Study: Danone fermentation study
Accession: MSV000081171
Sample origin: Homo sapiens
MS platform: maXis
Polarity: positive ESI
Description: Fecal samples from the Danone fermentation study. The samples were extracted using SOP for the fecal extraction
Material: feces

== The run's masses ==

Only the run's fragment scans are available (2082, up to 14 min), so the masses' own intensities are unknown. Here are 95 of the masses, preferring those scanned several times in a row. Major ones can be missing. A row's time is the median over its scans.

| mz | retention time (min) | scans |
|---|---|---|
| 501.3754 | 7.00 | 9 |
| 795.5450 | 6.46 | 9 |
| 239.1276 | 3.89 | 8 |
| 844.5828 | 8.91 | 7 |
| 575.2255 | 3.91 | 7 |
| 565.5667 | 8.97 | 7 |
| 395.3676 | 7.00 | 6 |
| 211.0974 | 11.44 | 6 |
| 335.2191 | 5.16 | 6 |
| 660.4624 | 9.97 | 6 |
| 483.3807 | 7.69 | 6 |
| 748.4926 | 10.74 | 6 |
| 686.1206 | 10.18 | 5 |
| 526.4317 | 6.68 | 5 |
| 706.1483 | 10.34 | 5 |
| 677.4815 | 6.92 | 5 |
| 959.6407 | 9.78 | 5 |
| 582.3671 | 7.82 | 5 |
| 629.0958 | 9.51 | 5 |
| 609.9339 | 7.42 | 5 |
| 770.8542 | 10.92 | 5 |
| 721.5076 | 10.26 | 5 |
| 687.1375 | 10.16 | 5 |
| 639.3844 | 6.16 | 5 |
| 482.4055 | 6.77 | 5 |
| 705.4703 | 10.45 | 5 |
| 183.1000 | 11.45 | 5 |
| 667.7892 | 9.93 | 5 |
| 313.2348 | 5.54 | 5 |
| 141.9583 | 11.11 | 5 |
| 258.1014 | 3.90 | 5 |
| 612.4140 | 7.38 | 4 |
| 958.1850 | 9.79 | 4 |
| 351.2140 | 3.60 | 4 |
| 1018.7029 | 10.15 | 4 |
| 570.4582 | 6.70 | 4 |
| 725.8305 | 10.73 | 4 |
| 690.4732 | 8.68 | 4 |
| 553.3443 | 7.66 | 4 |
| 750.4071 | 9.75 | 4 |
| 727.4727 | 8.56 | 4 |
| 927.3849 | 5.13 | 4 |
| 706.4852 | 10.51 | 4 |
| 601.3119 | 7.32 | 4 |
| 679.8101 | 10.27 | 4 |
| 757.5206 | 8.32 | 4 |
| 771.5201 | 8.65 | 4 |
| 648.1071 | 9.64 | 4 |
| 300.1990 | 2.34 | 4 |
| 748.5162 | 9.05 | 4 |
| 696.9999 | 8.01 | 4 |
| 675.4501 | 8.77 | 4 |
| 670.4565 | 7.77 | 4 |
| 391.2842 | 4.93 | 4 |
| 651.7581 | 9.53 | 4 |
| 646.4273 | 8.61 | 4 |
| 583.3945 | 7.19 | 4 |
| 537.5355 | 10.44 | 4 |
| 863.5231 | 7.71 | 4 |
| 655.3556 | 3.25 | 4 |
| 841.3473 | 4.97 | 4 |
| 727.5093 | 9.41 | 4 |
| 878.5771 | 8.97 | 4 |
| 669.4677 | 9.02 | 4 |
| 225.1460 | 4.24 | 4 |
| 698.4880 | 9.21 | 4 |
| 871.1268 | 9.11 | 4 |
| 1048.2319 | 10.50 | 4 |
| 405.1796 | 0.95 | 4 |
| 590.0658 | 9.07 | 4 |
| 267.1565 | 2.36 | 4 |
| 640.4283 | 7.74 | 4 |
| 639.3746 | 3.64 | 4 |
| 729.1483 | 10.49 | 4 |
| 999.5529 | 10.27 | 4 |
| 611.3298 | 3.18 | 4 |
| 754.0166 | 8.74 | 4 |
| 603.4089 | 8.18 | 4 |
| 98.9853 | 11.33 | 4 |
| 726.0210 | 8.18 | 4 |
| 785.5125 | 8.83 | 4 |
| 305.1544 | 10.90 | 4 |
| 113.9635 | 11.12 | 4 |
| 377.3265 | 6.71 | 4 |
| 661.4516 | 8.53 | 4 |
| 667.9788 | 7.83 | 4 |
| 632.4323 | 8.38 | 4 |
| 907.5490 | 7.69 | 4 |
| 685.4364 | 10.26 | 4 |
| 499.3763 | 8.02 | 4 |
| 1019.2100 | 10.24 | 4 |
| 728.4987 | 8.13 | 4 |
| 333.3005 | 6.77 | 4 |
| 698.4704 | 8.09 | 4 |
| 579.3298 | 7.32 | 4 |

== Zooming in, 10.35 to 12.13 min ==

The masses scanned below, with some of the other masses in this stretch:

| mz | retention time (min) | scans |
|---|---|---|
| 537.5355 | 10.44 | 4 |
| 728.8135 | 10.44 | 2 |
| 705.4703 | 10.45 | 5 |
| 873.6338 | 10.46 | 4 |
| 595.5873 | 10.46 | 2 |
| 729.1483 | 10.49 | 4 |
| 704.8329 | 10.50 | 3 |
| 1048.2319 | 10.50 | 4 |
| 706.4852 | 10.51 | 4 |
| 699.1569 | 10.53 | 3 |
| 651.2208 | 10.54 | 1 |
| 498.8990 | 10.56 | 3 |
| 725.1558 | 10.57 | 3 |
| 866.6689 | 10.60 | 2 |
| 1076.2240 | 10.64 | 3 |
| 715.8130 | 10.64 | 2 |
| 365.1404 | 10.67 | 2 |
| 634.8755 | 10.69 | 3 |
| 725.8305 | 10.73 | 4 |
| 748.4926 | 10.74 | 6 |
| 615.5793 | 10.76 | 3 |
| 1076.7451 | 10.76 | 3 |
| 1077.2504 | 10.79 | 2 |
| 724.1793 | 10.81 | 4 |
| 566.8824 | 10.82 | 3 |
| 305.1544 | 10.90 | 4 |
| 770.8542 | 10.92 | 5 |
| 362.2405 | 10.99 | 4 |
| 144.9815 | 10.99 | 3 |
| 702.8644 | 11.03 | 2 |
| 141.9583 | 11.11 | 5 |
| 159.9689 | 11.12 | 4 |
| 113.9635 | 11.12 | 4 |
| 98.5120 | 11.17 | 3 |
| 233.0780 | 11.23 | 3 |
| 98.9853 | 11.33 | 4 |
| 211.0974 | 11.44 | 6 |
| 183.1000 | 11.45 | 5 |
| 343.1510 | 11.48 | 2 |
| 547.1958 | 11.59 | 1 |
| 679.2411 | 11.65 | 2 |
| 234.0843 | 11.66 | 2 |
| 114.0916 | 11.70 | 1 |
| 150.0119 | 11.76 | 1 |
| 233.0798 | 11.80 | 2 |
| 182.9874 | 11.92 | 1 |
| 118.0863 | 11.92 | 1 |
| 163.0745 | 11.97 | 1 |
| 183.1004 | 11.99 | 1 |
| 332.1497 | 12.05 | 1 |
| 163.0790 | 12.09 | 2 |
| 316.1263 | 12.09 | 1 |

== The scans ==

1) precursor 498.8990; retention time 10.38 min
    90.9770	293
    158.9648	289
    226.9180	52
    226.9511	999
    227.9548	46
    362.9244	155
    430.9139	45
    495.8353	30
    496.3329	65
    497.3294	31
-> Reads as salt cluster ion. (p = 0.80)

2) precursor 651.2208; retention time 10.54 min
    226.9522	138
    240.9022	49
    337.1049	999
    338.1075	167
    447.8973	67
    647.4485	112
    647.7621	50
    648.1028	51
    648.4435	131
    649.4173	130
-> Ion formula probably C36H36NaO10+. (p = 0.59)

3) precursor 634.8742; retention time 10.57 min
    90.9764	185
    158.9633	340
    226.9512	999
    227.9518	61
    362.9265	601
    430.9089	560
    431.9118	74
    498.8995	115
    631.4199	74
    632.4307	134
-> Reads as salt cluster ion. (p = 0.80)

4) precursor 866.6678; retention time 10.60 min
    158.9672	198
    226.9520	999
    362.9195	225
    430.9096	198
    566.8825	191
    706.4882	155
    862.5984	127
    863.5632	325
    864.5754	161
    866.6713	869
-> Ion formula probably C48H93NNaO10+. Another ion of the same compound would help confirm this. Much of the strong signal is not assigned to this ion.

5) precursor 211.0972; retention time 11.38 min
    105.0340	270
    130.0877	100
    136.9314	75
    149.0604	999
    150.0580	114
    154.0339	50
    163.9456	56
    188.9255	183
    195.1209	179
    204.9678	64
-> Likely 2-(2-Hydroxyethoxy)ethyl benzoate, O=C(OCCOCCO)c1ccccc1 (C11H14O4, [M+H]+). (p = 0.73). Likely class: Benzene and substituted derivatives.
Chance of each structure for C11H14O4 [M+H]+:
- 2-(2-Hydroxyethoxy)ethyl benzoate, O=C(OCCOCCO)c1ccccc1, p=0.73
- other, p=0.27

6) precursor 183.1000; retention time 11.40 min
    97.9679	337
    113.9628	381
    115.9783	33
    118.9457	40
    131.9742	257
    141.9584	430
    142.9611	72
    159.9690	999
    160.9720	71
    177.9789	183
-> Reads as inorganic or metal-containing ion. (p = 0.80)

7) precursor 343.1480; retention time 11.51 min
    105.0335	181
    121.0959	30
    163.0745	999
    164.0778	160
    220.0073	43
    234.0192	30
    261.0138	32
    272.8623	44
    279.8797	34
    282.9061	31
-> Ion formula probably C19H23N2O2S+. A better scan would help confirm this. (p = 0.71)

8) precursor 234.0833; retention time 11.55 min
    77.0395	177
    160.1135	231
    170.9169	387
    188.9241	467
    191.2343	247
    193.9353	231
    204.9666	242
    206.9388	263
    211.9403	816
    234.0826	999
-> Not annotated.

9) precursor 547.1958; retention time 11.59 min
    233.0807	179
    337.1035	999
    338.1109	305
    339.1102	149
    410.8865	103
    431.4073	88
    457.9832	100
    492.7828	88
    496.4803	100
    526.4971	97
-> Candidate ion formulas, none certain: C23H35N2O11S+, score 0.11.

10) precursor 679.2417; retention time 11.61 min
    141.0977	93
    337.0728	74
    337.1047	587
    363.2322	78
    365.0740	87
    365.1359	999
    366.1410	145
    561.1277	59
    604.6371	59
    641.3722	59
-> Ion formula probably C35H35N8O5S+. A better scan would help confirm this. (p = 0.74).
Chance of each structure for C35H34N8O5S [M+H]+:
- [C-]#[N+]C(=Cc1cc2c(s1)-c1ccc(N(C)CCOC(=O)NCc3ccc(COc4nc(N)nc5nc[nH]c45)cc3)cc1C2(C)C)C(=O)OC, p=0.14
- COC(=O)C(C#N)=Cc1cc2c(s1)-c1ccc(N(C)CCOC(=O)NCc3ccc(COc4nc(N)nc5nc[nH]c45)cc3)cc1C2(C)C, p=0.05
- other, p=0.81

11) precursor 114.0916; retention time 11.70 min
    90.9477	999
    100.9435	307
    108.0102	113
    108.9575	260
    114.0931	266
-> Ion formula C6H12NO+; adduct and structure open. A better scan would help confirm this.

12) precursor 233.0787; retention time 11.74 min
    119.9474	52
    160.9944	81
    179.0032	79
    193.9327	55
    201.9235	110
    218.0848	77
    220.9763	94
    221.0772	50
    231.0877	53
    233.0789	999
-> Ion formula C11H14NaO4+; adduct and structure open. Another ion of the same compound would help confirm this.

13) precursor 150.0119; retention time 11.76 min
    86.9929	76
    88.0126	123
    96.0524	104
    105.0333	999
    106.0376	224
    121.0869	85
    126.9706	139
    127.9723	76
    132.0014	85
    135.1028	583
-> No annotation.

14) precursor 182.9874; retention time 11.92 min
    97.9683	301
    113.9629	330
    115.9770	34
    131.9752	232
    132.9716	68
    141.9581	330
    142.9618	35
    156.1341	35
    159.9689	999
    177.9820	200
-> Reads as inorganic or metal-containing ion. (p = 0.80)

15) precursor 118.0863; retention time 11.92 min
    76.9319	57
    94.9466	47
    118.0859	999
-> Ion formula probably C5H12NO2+. A better scan would help confirm this.

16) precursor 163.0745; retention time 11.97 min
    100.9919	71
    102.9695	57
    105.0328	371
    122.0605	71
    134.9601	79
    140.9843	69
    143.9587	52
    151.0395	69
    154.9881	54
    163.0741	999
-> Ion formula C10H11O2+; adduct and structure open. A better scan would help confirm this.

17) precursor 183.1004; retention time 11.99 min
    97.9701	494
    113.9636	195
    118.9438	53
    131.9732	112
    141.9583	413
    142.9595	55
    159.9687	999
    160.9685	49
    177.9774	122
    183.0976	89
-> Reads as inorganic or metal-containing ion. (p = 0.80)

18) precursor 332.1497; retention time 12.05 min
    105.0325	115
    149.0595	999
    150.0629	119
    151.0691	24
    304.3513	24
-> Likely Diethylene glycol dibenzoate, O=C(OCCOCCOC(=O)c1ccccc1)c1ccccc1 (C18H18O5, [M+NH4]+). (p = 0.82). Likely class: Benzene and substituted derivatives. A better scan would help confirm this.
Chance of each structure for C18H18O5 [M+NH4]+:
- Diethylene glycol dibenzoate, O=C(OCCOCCOC(=O)c1ccccc1)c1ccccc1, p=0.82
- other, p=0.18

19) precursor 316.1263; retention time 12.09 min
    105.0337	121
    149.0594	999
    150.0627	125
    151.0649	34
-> Tentatively Diethylene glycol dibenzoate, O=C(OCCOCCOC(=O)c1ccccc1)c1ccccc1 (C18H18O5, [M+H]+). The selected precursor is its M+1 isotope peak. (p = 0.69)

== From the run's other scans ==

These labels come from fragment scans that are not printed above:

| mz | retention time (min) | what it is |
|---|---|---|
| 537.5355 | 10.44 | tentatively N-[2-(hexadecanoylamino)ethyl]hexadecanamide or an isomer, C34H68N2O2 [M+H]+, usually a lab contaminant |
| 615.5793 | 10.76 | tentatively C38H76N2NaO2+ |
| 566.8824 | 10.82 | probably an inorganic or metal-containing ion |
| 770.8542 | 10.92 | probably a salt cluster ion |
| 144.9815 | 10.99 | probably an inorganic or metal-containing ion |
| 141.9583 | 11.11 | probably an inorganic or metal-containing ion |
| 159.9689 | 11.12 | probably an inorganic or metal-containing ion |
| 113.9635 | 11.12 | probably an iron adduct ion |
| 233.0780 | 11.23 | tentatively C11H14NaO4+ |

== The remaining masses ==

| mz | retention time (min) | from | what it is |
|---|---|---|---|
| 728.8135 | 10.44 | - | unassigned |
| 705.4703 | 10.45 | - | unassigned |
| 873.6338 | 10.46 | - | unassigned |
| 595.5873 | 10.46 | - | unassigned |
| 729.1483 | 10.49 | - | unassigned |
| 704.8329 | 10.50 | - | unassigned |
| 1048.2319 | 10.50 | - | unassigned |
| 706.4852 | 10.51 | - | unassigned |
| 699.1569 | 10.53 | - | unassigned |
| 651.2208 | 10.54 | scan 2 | tentatively C36H36NaO10+ |
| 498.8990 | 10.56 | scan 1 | probably a salt cluster ion |
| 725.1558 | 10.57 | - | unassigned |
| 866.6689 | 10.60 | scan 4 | tentatively C48H93NNaO10+ (the spectrum may be mixed) |
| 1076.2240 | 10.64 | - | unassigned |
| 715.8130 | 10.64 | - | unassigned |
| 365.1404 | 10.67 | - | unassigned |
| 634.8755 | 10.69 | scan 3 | probably a salt cluster ion |
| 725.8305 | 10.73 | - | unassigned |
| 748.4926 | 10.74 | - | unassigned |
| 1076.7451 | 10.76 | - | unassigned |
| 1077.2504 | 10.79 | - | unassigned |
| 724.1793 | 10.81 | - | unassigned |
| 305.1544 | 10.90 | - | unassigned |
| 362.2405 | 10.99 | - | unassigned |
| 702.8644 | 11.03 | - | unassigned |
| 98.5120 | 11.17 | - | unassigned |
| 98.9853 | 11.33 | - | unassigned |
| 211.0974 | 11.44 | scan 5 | likely 2-(2-Hydroxyethoxy)ethyl benzoate, C11H14O4 [M+H]+, usually a lab contaminant |
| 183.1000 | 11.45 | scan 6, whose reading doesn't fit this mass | unassigned |
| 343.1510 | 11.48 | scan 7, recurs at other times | tentatively C19H23N2O2S+ (perhaps background, or a peak's tail) |
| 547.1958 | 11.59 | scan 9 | unassigned |
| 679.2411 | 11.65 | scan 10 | tentatively C35H35N8O5S+ |
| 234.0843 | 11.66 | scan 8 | unassigned |
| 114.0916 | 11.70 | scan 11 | probably C6H12NO+ |
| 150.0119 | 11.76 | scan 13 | unassigned |
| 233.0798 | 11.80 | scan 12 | probably C11H14NaO4+ |
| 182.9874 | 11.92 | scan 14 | probably an inorganic or metal-containing ion |
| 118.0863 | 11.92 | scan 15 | tentatively C5H12NO2+ |
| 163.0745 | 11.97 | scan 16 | probably C10H11O2+ |
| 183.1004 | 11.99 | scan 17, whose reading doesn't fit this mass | unassigned |
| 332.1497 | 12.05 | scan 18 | likely Diethylene glycol dibenzoate, C18H18O5 [M+NH4]+, usually a lab contaminant |
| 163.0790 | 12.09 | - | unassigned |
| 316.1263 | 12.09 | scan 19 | perhaps an isotope peak of C18H19O5+ |